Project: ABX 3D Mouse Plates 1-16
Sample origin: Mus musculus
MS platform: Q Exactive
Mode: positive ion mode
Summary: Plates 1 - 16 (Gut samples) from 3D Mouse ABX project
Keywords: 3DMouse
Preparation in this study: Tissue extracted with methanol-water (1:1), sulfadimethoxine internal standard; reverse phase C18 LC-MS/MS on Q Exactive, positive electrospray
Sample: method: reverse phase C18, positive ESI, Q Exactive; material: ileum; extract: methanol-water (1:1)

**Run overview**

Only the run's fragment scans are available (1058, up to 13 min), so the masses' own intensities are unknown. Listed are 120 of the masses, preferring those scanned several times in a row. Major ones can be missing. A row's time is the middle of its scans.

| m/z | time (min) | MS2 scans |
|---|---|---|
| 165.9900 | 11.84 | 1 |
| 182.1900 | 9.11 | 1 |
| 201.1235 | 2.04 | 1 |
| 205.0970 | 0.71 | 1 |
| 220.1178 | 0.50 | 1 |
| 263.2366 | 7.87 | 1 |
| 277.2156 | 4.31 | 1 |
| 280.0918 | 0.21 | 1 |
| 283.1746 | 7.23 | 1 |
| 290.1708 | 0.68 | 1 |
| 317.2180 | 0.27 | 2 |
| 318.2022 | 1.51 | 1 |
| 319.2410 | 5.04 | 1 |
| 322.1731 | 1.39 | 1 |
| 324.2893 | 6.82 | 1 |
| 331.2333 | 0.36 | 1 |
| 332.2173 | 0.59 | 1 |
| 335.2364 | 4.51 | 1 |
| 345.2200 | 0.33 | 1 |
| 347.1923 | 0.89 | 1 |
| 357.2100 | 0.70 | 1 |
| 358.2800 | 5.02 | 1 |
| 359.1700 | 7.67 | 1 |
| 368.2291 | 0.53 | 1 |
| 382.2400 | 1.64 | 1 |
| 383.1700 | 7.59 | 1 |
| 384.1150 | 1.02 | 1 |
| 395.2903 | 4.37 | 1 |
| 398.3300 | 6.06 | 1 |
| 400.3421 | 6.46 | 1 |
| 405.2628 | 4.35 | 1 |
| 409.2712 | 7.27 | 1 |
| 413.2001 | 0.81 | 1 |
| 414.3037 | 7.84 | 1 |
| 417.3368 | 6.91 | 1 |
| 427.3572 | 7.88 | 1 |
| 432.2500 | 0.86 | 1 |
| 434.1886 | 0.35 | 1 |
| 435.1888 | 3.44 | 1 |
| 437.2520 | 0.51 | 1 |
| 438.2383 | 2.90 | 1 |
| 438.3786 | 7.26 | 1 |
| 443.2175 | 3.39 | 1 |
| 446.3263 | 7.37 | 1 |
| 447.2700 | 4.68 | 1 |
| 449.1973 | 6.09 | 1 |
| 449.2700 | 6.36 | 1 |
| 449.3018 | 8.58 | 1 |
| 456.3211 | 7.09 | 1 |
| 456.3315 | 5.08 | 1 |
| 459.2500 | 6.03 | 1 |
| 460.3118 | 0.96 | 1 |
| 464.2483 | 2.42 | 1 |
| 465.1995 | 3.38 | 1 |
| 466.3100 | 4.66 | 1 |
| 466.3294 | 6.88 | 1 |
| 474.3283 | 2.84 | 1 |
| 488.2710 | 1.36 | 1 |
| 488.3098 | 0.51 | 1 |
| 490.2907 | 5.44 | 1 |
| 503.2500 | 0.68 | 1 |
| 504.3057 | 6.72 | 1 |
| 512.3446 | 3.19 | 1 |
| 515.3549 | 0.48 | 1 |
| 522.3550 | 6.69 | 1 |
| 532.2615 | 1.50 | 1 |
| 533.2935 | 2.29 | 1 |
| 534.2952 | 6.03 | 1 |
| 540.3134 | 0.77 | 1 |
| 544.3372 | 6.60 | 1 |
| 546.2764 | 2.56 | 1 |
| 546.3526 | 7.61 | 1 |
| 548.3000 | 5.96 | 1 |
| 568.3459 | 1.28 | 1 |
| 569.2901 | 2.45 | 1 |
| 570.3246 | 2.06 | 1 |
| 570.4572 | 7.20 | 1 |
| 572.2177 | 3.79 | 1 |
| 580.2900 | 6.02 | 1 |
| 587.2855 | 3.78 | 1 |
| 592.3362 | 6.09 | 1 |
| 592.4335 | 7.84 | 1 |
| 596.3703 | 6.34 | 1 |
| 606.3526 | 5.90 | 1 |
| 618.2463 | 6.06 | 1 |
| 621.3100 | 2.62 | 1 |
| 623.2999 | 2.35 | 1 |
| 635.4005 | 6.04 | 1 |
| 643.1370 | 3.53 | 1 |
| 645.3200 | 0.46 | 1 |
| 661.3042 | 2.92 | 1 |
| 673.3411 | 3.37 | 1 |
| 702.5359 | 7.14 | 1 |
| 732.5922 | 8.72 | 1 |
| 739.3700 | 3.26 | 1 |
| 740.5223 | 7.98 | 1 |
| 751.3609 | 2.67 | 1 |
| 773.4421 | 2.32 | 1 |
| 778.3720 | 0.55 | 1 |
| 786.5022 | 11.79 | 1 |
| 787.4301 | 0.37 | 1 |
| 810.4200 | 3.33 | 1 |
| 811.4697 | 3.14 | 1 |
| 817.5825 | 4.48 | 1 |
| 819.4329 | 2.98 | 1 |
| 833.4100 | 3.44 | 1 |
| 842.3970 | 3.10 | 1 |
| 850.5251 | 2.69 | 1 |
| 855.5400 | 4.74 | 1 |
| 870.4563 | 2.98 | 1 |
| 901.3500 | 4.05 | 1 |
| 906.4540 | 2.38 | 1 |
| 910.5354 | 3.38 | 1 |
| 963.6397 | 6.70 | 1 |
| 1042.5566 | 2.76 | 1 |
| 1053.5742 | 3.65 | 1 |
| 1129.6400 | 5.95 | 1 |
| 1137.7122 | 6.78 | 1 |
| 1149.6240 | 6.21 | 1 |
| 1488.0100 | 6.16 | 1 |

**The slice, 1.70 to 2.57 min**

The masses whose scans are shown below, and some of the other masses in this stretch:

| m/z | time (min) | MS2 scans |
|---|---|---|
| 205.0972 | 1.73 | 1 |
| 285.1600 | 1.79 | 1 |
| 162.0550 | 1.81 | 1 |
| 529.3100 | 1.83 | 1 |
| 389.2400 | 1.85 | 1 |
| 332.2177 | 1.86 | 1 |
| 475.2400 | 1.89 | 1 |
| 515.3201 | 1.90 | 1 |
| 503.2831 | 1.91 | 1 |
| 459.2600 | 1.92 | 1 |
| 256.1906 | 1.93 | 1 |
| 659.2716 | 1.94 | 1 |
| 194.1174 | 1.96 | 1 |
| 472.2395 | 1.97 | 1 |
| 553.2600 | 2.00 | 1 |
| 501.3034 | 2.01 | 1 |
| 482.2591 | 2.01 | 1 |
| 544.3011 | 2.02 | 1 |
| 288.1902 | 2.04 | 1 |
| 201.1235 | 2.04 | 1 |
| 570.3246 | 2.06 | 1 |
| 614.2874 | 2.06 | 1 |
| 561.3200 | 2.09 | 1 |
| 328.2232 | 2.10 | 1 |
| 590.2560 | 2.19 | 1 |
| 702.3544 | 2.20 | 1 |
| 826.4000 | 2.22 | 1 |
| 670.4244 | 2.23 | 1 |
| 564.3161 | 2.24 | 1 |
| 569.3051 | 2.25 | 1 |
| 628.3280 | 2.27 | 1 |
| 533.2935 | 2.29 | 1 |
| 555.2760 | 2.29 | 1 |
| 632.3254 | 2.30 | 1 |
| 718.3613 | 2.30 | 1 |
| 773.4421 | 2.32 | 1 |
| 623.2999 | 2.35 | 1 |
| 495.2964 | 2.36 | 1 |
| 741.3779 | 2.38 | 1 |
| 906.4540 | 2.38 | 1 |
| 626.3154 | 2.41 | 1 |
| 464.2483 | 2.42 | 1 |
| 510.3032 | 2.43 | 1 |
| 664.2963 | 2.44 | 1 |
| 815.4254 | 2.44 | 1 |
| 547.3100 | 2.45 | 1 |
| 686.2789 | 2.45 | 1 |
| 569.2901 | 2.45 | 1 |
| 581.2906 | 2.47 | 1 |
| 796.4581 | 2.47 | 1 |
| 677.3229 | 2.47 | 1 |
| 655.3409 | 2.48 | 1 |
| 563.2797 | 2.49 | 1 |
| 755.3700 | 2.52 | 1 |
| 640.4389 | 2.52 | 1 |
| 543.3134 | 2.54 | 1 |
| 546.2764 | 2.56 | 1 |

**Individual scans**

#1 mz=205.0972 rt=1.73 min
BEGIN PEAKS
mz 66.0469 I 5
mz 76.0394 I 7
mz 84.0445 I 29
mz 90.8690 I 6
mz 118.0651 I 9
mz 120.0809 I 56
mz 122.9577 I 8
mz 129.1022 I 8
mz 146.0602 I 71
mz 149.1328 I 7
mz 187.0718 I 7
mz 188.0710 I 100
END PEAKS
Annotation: Tentatively 2-(1H-indol-3-ylmethylamino)acetic acid, O=C(O)CNCc1c[nH]c2ccccc12 or a related isomer (C11H12N2O2, [M+H]+). Confidence 0.54. Class: Indoles and derivatives.
Peaks: 76.0394 = C2H6NO2+; 84.0445 = C4H6NO+; 118.0651 = C8H8N+ (C3H5NO2 lost); 120.0809 = C8H10N+ (C3H3NO2 lost); 146.0602 = C9H8NO+ (C2H5NO lost); 188.0710 = C11H10NO2+ (NH3 lost)

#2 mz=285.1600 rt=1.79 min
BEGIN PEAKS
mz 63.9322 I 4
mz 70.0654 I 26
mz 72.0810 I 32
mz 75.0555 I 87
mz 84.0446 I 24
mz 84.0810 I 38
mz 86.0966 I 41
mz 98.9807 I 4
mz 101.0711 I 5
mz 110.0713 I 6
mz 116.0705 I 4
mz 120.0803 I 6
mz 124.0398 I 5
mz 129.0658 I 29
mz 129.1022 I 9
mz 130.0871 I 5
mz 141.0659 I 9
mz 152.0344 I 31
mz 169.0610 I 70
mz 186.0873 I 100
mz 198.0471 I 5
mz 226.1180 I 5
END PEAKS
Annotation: By mass alone: 141.0659 C6H9N2O2+, 129.0658 C5H9N2O2+, 124.0398 C6H6NO2+, 120.0803 C8H10N+, 110.0713 C5H8N3+, 86.0966 C5H12N+, 84.0810 C5H10N+, 84.0446 C4H6NO+, 75.0555 C2H7N2O+, 72.0810 C4H10N+, 70.0654 C4H8N+.

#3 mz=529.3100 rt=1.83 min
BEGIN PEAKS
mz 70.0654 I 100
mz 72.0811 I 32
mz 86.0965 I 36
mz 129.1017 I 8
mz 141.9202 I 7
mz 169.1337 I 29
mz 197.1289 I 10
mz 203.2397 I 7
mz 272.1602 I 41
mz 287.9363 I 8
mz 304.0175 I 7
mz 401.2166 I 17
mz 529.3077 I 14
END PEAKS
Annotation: Ion C22H41N8O7+, likely [M+H]+ of C22H40N8O7; structure open. Confidence 0.84. Class: Polypeptides. This scan alone may not settle the call.
Candidates for C22H40N8O7 [M+H]+, with the chance of each: N=C(N)NCCCC(NC(=O)C(CCC(=O)O)NC(=O)C1CCCN1)C(=O)NC(CCCCN)C(=O)O (in silico), p=6%; N=C(N)NCCCC(N)C(=O)N1CCCC1C(=O)NC(CCC(=O)O)C(=O)NC(CCCCN)C(=O)O (in silico), p=3%; N=C(N)NCCCC(NC(=O)C(CCC(=O)O)NC(=O)C1CCCN1C(=O)C(N)CCCCN)C(=O)O (in silico), p=3%; other, p=88%
Peaks: 70.0654 = C4H8N+; 72.0811 = C4H10N+; 86.0965 = C5H12N+; 169.1337 = C9H17N2O+; 197.1289 = C10H17N2O2+; 272.1602 = C12H22N3O4+; 529.3077 = C22H41N8O7+ precursor

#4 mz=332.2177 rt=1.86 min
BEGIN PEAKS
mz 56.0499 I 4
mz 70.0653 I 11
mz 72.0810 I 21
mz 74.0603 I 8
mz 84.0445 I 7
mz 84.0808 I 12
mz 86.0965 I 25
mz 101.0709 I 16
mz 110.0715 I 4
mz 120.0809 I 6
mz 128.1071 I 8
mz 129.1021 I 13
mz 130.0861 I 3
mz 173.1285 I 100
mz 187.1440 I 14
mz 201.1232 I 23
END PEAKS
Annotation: Ion C15H30N3O5+, likely [M+H]+ of C15H29N3O5; structure open. Confidence 0.97.
Candidates for C15H29N3O5 [M+H]+, with the chance of each: Thr-Val-Leu, CC(C)CC(NC(=O)C(NC(=O)C(N)C(C)O)C(C)C)C(=O)O, p=20%; Thr-Val-Ile, CCC(C)C(NC(=O)C(NC(=O)C(N)C(C)O)C(C)C)C(=O)O, p=14%; other, p=66%
Peaks: 70.0653 = C4H8N+; 72.0810 = C4H10N+; 74.0603 = C3H8NO+; 84.0445 = C4H6NO+; 84.0808 = C5H10N+; 86.0965 = C5H12N+; 101.0709 = C4H9N2O+; 120.0809 = C8H10N+; 128.1071 = C7H14NO+; 173.1285 = C8H17N2O2+; 187.1440 = C9H19N2O2+; 201.1232 = C9H17N2O3+

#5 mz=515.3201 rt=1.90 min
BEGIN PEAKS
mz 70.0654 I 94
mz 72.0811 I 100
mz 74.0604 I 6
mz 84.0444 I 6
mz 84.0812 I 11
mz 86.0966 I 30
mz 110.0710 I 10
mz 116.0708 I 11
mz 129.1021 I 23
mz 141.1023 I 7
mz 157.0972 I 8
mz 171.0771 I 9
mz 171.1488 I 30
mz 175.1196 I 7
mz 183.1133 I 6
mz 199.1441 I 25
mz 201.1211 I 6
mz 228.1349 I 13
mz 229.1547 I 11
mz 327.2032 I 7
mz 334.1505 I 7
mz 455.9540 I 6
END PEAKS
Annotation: Ion C23H43N6O7+, likely [M+H]+ of C23H42N6O7; structure open. Confidence 0.78. Class: Carboxylic acids and derivatives.
Candidates for C23H42N6O7 [M+H]+, with the chance of each: CC(NC(=O)C(NC(=O)C(C)NC(=O)CNC(=O)C(NC(=O)C(N)C(C)C)C(C)C)C(C)C)C(=O)O (in silico), p=13%; other, p=87%
Peaks: 70.0654 = C4H8N+; 72.0811 = C4H10N+; 74.0604 = C3H8NO+; 84.0444 = C4H6NO+; 84.0812 = C5H10N+; 86.0966 = C5H12N+; 110.0710 = C5H8N3+; 116.0708 = C5H10NO2+; 141.1023 = C7H13N2O+; 157.0972 = C7H13N2O2+; 171.0771 = C7H11N2O3+; 171.1488 = C9H19N2O+; 175.1196 = C6H15N4O2+; 183.1133 = C9H15N2O2+; 199.1441 = C10H19N2O2+; 228.1349 = C10H18N3O3+; 229.1547 = C11H21N2O3+; 327.2032 = C15H27N4O4+

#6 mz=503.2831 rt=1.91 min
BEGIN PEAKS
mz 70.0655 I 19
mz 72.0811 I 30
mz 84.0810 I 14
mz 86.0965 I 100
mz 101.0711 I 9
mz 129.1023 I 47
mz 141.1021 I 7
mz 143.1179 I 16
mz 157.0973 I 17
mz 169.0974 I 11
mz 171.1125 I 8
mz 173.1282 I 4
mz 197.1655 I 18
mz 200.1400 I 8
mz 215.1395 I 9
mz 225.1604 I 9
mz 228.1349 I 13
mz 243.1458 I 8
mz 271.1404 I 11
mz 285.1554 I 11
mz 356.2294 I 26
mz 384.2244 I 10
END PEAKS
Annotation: Ion C21H39N6O8+, likely [M+H]+ of C21H38N6O8; structure open. Confidence 0.87. Class: Carboxylic acids and derivatives. This scan alone may not settle the call.
Candidates for C21H38N6O8 [M+H]+, with the chance of each: CC(NC(=O)C(N)CCC(N)=O)C(=O)NC(C(=O)NC(CO)C(=O)NC(C(=O)O)C(C)C)C(C)C (in silico), p=18%; other, p=82%
Peaks: 70.0655 = C4H8N+; 72.0811 = C4H10N+; 84.0810 = C5H10N+; 86.0965 = C5H12N+; 101.0711 = C4H9N2O+; 141.1021 = C7H13N2O+; 143.1179 = C7H15N2O+; 157.0973 = C7H13N2O2+; 169.0974 = C8H13N2O2+; 171.1125 = C8H15N2O2+; 173.1282 = C8H17N2O2+; 197.1655 = C11H21N2O+; 200.1400 = C9H18N3O2+; 215.1395 = C10H19N2O3+; 225.1604 = C12H21N2O2+; 228.1349 = C10H18N3O3+; 243.1458 = C10H19N4O3+; 271.1404 = C11H19N4O4+; 356.2294 = C16H30N5O4+; 384.2244 = C17H30N5O5+

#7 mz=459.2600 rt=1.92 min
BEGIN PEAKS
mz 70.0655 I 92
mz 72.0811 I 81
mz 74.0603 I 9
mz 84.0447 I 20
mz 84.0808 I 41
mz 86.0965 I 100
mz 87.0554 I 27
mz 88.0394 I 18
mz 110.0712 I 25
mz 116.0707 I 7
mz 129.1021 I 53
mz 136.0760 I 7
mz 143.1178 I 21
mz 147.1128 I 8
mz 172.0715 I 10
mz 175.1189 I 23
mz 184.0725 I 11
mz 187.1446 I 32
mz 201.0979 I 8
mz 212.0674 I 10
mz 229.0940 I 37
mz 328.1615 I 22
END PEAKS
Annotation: Ion formula probably C24H35N4O5+. This spectrum alone may not be enough to confirm it. Confidence 0.64.
Candidates for C24H34N4O5 [M+H]+, with the chance of each: CC(C)C(N)C(=O)N1CCCC1C(=O)N1CCCC1C(=O)NC(Cc1ccccc1)C(=O)O (in silico), p=12%; other, p=88%
Peaks: 70.0655 = C4H8N+; 72.0811 = C4H10N+; 74.0603 = C3H8NO+; 84.0447 = C4H6NO+; 84.0808 = C5H10N+; 86.0965 = C5H12N+; 87.0554 = C3H7N2O+; 88.0394 = C3H6NO2+; 110.0712 = C5H8N3+; 116.0707 = C5H10NO2+; 136.0760 = C8H10NO+; 143.1178 = C7H15N2O+; 147.1128 = C6H15N2O2+; 172.0715 = C6H10N3O3+; 175.1189 = C6H15N4O2+; 187.1446 = C9H19N2O2+; 201.0979 = C7H13N4O3+; 212.0674 = C8H10N3O4+; 229.0940 = C8H13N4O4+

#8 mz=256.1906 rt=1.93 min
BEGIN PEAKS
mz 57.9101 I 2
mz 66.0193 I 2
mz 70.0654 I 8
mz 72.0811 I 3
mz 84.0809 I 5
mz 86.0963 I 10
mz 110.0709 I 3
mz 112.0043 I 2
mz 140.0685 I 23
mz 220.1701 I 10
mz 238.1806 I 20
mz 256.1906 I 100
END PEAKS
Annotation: Ion formula probably C14H26NO3+. This scan alone may not settle the call. Confidence 0.86.
Peaks: 70.0654 = C4H8N+; 72.0811 = C4H10N+; 84.0809 = C5H10N+; 86.0963 = C5H12N+; 220.1701 = C14H22NO+ (2 H2O lost); 238.1806 = C14H24NO2+ (H2O lost); 256.1906 = C14H26NO3+ precursor

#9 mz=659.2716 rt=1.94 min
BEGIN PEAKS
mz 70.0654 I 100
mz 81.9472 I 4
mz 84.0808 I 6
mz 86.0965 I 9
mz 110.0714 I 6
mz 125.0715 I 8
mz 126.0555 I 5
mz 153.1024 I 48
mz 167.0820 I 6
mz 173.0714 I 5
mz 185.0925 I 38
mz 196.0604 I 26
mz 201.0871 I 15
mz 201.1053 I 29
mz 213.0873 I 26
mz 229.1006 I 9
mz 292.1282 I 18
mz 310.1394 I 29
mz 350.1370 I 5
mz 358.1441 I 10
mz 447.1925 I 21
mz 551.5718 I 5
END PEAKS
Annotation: Ion C27H43N6O11S+, likely [M+H]+ of C27H42N6O11S; structure open. Confidence 0.90. Class: Polypeptides.
Candidates for C27H42N6O11S [M+H]+, with the chance of each: CSCCC(NC(=O)C1CCCN1C(=O)C(CC(=O)O)NC(=O)C1CCCN1)C(=O)NC(CCC(=O)O)C(=O)NC(C)C(=O)O (in silico), p=5%; CSCCC(NC(=O)C1CCCN1C(=O)C1CCCN1C(=O)C(N)CC(=O)O)C(=O)NC(CCC(=O)O)C(=O)NC(C)C(=O)O (in silico), p=5%; other, p=90%
Peaks: 70.0654 = C4H8N+; 84.0808 = C5H10N+; 86.0965 = C5H12N+; 110.0714 = C5H8N3+; 125.0715 = C6H9N2O+; 126.0555 = C6H8NO2+; 153.1024 = C8H13N2O+; 167.0820 = C8H11N2O2+; 173.0714 = C10H9N2O+; 185.0925 = C8H13N2O3+; 196.0604 = C9H10NO4+; 201.0871 = C8H13N2O4+; 201.1053 = C9H17N2OS+; 213.0873 = C9H13N2O4+; 310.1394 = C14H20N3O5+

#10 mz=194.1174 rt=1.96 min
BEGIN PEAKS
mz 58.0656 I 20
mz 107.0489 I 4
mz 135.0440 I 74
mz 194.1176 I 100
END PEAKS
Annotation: Tentatively (4-carboxyphenyl)methyl-trimethylazanium, C[N+](C)(C)Cc1ccc(C(=O)O)cc1 (C11H16NO2, [M]+). Confidence 0.58.
Candidates for C11H16NO2 [M]+, with the chance of each: (4-carboxyphenyl)methyl-trimethylazanium, C[N+](C)(C)Cc1ccc(C(=O)O)cc1, p=58%; (3-carboxyphenyl)methyl-trimethylazanium, C[N+](C)(C)Cc1cccc(C(=O)O)c1, p=6%; other, p=36%
Peaks: 58.0656 = C3H8N+; 107.0489 = C7H7O+ (C4H9NO lost); 135.0440 = C8H7O2+ (C3H9N lost); 194.1176 = C11H16NO2+ precursor

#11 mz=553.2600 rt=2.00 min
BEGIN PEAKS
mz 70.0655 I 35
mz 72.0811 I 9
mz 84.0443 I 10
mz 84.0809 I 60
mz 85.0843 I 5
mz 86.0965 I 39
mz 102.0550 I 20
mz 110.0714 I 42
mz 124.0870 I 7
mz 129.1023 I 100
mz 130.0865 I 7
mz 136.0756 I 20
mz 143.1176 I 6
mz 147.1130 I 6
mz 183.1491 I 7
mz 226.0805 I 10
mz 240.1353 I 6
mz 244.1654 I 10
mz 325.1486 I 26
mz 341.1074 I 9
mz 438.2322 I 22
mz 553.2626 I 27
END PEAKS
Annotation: By mass alone: 147.1130 C6H15N2O2+, 143.1176 C7H15N2O+, 136.0756 C8H10NO+, 130.0865 C6H12NO2+, 124.0870 C6H10N3+, 110.0714 C5H8N3+, 102.0550 C4H8NO2+, 86.0965 C5H12N+, 84.0809 C5H10N+, 84.0443 C4H6NO+, 72.0811 C4H10N+, 70.0655 C4H8N+.

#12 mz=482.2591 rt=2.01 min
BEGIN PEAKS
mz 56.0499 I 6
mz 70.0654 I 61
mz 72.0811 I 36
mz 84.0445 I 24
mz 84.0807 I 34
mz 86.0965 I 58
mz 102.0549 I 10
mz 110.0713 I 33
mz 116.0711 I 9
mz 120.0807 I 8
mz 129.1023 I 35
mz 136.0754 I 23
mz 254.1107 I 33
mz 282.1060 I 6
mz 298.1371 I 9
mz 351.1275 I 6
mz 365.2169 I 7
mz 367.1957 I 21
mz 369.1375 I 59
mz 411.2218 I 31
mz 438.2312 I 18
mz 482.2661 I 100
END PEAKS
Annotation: By mass alone: 136.0754 C8H10NO+, 120.0807 C8H10N+, 116.0711 C5H10NO2+, 110.0713 C5H8N3+, 102.0549 C4H8NO2+, 86.0965 C5H12N+, 84.0807 C5H10N+, 84.0445 C4H6NO+, 72.0811 C4H10N+, 70.0654 C4H8N+, 56.0499 C3H6N+.

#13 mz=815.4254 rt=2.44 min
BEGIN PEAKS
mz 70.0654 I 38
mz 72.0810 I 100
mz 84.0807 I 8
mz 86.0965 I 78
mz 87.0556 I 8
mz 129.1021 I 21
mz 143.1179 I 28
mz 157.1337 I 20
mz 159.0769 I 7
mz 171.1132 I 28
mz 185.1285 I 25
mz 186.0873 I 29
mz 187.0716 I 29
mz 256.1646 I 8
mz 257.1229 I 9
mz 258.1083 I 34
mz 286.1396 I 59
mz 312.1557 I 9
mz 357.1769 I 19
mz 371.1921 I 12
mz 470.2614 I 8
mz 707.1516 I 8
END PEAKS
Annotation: By mass alone: 171.1132 C8H15N2O2+, 159.0769 C6H11N2O3+, 157.1337 C8H17N2O+, 143.1179 C7H15N2O+, 87.0556 C3H7N2O+, 86.0965 C5H12N+, 84.0807 C5H10N+, 72.0810 C4H10N+, 70.0654 C4H8N+.

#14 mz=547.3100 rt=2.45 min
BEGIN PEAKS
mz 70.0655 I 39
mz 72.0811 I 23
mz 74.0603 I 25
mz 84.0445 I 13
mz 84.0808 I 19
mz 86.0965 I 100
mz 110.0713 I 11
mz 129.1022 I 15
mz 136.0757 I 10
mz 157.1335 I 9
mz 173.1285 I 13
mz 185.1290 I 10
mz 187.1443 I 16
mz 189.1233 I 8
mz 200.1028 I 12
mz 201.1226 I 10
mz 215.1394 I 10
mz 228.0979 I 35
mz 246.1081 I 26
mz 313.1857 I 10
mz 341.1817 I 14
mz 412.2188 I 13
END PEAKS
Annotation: By mass alone: 173.1285 C8H17N2O2+, 157.1335 C8H17N2O+, 136.0757 C8H10NO+, 110.0713 C5H8N3+, 86.0965 C5H12N+, 84.0808 C5H10N+, 84.0445 C4H6NO+, 74.0603 C3H8NO+, 72.0811 C4H10N+, 70.0655 C4H8N+.

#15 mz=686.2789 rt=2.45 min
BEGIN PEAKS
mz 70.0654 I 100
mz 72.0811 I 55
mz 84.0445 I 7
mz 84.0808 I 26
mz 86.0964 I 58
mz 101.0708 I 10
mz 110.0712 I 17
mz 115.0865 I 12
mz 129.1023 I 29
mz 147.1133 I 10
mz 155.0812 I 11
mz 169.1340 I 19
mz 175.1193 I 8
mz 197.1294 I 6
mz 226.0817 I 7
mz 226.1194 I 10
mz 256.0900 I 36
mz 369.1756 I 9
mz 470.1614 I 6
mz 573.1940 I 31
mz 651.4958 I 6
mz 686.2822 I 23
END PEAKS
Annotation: Ion C26H45N7NaO11S+, likely [M+Na]+ of C26H45N7O11S; structure open. Another ion of the same compound would help confirm this. Confidence 0.84.
Peaks: 70.0654 = C4H8N+; 72.0811 = C4H10N+; 84.0445 = C4H6NO+; 84.0808 = C5H10N+; 86.0964 = C5H12N+; 101.0708 = C4H9N2O+; 110.0712 = C5H8N3+; 115.0865 = C5H11N2O+; 147.1133 = C6H15N2O2+; 155.0812 = C7H11N2O2+; 169.1340 = C9H17N2O+; 175.1193 = C6H15N4O2+; 573.1940 = C20H34N6NaO10S+; 686.2822 = C26H45N7NaO11S+ precursor

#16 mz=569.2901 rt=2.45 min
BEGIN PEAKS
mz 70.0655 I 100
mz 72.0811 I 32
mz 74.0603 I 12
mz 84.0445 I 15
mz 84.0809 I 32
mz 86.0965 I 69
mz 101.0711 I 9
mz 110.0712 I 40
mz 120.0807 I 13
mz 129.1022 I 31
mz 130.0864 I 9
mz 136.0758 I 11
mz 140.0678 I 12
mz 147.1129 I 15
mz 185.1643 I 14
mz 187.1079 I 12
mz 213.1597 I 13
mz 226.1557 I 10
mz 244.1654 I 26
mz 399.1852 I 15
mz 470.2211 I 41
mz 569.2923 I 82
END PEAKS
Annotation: Ion formula probably C23H42N6NaO9+. Another ion of the same compound would help confirm this. Confidence 0.82.
Peaks: 70.0655 = C4H8N+; 72.0811 = C4H10N+; 74.0603 = C3H8NO+; 84.0445 = C4H6NO+; 84.0809 = C5H10N+; 86.0965 = C5H12N+; 101.0711 = C4H9N2O+; 110.0712 = C5H8N3+; 120.0807 = C8H10N+; 130.0864 = C6H12NO2+; 136.0758 = C8H10NO+; 140.0678 = C5H11NNaO2+; 147.1129 = C6H15N2O2+; 185.1643 = C10H21N2O+; 187.1079 = C8H15N2O3+; 213.1597 = C11H21N2O2+; 244.1654 = C11H22N3O3+; 399.1852 = C15H28N4NaO7+; 470.2211 = C18H33N5NaO8+ (C5H9NO lost); 569.2923 = C23H42N6NaO9+ precursor

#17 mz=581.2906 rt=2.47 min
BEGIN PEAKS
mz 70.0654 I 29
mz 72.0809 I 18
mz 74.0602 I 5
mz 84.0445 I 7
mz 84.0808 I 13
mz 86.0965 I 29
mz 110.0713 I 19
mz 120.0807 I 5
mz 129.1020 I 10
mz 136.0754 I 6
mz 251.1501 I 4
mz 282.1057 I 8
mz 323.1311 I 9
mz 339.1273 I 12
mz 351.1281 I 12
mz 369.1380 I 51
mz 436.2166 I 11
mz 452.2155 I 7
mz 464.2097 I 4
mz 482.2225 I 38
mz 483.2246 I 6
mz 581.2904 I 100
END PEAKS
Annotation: By mass alone: 136.0754 C8H10NO+, 120.0807 C8H10N+, 110.0713 C5H8N3+, 86.0965 C5H12N+, 84.0808 C5H10N+, 84.0445 C4H6NO+, 74.0602 C3H8NO+, 72.0809 C4H10N+, 70.0654 C4H8N+. Formula candidates: C24H42N6NaO9+, score 0.28.

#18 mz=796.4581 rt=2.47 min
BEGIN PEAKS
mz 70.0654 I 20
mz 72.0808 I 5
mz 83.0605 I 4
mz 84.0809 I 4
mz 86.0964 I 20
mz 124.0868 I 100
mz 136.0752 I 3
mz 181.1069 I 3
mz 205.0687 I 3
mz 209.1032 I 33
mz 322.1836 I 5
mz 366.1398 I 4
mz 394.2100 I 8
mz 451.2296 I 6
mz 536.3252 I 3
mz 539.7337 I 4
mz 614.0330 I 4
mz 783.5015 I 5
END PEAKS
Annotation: By mass alone: 124.0868 C6H10N3+, 86.0964 C5H12N+, 70.0654 C4H8N+.

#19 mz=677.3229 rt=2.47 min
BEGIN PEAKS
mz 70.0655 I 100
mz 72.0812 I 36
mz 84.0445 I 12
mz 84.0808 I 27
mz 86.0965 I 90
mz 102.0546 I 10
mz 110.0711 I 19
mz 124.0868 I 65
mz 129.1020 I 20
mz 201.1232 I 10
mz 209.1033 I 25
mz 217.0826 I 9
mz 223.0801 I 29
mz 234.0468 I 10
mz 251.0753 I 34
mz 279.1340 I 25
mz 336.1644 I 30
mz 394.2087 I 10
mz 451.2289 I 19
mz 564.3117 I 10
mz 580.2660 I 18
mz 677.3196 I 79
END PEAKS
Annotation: Ion formula probably C28H46N8NaO10+. Another ion of the same compound would help confirm this. Confidence 0.73.
Peaks: 70.0655 = C4H8N+; 72.0812 = C4H10N+; 84.0445 = C4H6NO+; 84.0808 = C5H10N+; 86.0965 = C5H12N+; 102.0546 = C4H8NO2+; 110.0711 = C5H8N3+; 124.0868 = C6H10N3+; 201.1232 = C9H17N2O3+; 209.1033 = C9H13N4O2+; 223.0801 = C7H12N4NaO3+; 234.0468 = C5H8N5O6+; 279.1340 = C14H19N2O4+; 564.3117 = C24H43N7NaO7+; 677.3196 = C28H46N8NaO10+ precursor

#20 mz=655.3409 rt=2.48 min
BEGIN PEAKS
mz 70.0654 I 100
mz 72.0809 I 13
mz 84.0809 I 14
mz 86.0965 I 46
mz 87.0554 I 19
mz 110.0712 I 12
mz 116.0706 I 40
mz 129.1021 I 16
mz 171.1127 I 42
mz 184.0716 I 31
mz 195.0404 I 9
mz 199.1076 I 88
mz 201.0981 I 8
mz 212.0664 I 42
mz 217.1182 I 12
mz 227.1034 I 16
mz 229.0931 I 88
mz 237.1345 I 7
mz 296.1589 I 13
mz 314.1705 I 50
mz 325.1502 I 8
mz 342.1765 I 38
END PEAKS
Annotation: By mass alone: 171.1127 C8H15N2O2+, 116.0706 C5H10NO2+, 110.0712 C5H8N3+, 87.0554 C3H7N2O+, 86.0965 C5H12N+, 84.0809 C5H10N+, 72.0809 C4H10N+, 70.0654 C4H8N+.

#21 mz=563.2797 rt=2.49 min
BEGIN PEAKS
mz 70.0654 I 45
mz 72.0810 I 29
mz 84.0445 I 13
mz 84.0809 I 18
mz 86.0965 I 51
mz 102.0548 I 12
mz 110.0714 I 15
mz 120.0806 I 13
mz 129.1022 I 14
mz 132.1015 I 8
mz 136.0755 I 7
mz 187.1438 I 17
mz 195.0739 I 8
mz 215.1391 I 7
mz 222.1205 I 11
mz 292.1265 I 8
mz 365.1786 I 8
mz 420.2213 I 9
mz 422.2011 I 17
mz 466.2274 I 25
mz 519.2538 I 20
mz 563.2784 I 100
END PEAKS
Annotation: Ion formula probably C24H40N6NaO8+. Confidence 0.65.
Peaks: 70.0654 = C4H8N+; 72.0810 = C4H10N+; 84.0445 = C4H6NO+; 84.0809 = C5H10N+; 86.0965 = C5H12N+; 102.0548 = C4H8NO2+; 110.0714 = C5H8N3+; 120.0806 = C8H10N+; 132.1015 = C6H14NO2+; 136.0755 = C8H10NO+; 187.1438 = C9H19N2O2+; 195.0739 = C7H12N2NaO3+; 215.1391 = C10H19N2O3+; 292.1265 = C12H19N3NaO4+; 420.2213 = C18H31N5NaO5+; 422.2011 = C17H29N5NaO6+; 466.2274 = C19H33N5NaO7+ (C5H7NO lost); 519.2538 = C22H36N6NaO7+ (C2H4O lost); 563.2784 = C24H40N6NaO8+ precursor

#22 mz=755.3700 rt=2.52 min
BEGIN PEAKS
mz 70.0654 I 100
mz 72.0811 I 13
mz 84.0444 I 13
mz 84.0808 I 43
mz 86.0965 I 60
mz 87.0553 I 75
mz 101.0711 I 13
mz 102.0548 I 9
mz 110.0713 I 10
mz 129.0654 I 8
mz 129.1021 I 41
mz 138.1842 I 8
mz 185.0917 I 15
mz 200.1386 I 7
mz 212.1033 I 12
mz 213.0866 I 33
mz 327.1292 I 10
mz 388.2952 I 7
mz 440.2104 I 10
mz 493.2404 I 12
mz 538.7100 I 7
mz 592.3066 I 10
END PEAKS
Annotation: By mass alone: 129.0654 C5H9N2O2+, 110.0713 C5H8N3+, 102.0548 C4H8NO2+, 101.0711 C4H9N2O+, 87.0553 C3H7N2O+, 86.0965 C5H12N+, 84.0808 C5H10N+, 84.0444 C4H6NO+, 72.0811 C4H10N+, 70.0654 C4H8N+.

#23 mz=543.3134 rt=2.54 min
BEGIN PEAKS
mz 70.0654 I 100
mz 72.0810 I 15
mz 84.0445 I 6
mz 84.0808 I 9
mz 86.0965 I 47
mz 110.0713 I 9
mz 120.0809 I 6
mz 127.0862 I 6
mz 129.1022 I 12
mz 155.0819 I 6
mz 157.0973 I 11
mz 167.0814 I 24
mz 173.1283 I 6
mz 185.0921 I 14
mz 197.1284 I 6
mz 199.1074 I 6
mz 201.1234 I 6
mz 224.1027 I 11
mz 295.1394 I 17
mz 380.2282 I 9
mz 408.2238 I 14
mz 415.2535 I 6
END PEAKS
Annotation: Ion C24H43N6O8+, likely [M+H]+ of C24H42N6O8; structure open. This scan alone may not settle the call. Confidence 0.81.
Peaks: 70.0654 = C4H8N+; 72.0810 = C4H10N+; 84.0445 = C4H6NO+; 84.0808 = C5H10N+; 86.0965 = C5H12N+; 110.0713 = C5H8N3+; 120.0809 = C8H10N+; 127.0862 = C6H11N2O+; 155.0819 = C7H11N2O2+; 157.0973 = C7H13N2O2+; 167.0814 = C8H11N2O2+; 173.1283 = C8H17N2O2+; 185.0921 = C8H13N2O3+; 197.1284 = C10H17N2O2+; 199.1074 = C9H15N2O3+; 201.1234 = C9H17N2O3+; 224.1027 = C10H14N3O3+; 408.2238 = C19H30N5O5+

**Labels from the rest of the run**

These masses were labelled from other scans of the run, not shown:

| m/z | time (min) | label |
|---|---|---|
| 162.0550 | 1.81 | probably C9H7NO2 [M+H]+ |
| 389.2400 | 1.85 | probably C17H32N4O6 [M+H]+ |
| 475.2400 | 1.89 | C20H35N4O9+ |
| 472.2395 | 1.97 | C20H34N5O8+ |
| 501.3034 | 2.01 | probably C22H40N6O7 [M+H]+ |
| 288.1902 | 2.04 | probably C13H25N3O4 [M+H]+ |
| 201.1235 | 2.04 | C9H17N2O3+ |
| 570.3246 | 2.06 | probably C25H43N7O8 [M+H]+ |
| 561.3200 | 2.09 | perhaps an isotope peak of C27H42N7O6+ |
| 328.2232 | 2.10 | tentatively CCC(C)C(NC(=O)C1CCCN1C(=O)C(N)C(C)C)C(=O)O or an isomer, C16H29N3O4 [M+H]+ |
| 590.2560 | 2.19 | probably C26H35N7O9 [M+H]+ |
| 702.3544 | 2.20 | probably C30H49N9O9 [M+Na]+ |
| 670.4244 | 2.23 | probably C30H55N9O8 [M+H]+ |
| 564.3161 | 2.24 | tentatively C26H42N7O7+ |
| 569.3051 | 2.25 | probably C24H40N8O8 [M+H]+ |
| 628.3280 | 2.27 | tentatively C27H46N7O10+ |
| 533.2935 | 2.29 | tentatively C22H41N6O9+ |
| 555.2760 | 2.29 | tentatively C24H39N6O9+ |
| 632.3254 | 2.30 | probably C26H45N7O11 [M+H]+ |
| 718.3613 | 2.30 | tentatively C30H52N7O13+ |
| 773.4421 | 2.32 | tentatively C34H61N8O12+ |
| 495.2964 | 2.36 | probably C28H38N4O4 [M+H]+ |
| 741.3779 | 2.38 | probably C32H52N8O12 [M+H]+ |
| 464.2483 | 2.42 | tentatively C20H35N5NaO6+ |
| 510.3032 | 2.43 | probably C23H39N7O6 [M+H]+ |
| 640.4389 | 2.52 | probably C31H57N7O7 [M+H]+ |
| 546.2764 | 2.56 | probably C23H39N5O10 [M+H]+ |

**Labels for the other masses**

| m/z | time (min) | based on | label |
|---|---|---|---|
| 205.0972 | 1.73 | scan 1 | tentatively 2-(1H-indol-3-ylmethylamino)acetic acid or an isomer, C11H12N2O2 [M+H]+ |
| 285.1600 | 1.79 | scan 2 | unknown |
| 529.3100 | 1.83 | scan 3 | probably C22H40N8O7 [M+H]+ |
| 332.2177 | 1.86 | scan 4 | probably C15H29N3O5 [M+H]+ |
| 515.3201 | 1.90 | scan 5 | probably C23H42N6O7 [M+H]+ |
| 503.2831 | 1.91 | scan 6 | probably C21H38N6O8 [M+H]+ |
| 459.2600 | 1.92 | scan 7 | tentatively C24H35N4O5+ |
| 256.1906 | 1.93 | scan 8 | tentatively C14H26NO3+ |
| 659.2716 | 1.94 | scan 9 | probably C27H42N6O11S [M+H]+ |
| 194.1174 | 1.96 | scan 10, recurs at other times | tentatively (4-carboxyphenyl)methyl-trimethylazanium, C11H16NO2 [M]+, usually a lab contaminant (perhaps background, or a peak's tail) |
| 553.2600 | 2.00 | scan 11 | unknown |
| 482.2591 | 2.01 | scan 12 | unknown |
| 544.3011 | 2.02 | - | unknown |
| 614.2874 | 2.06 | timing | probably [M+2Na-H]+ of the molecule that gives 570.3246 (C25H43N7O8) |
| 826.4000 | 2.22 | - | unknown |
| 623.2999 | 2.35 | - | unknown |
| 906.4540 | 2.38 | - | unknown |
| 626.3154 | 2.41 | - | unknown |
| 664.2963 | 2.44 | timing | probably [M+H]+ of the molecule that gives 686.2789 (C26H45N7O11S) |
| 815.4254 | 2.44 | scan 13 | unknown |
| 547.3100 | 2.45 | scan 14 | unknown |
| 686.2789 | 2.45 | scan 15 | probably C26H45N7O11S [M+Na]+ |
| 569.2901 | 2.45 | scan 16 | tentatively C23H42N6NaO9+ |
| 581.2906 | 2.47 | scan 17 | unknown |
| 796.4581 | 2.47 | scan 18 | unknown |
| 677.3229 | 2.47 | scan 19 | tentatively C28H46N8NaO10+ |
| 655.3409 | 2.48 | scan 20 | unknown |
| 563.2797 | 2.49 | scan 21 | tentatively C24H40N6NaO8+ |
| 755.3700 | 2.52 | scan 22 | unknown |
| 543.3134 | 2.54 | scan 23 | probably C24H42N6O8 [M+H]+ |

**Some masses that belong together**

- At 2.06 min, 2 masses probably come from one molecule, C25H43N7O8: 570.3246 [M+H]+ and 614.2874 [M+2Na-H]+.
- At 2.45 min, 2 masses probably come from one molecule, C26H45N7O11S: 686.2789 [M+Na]+ and 664.2963 [M+H]+.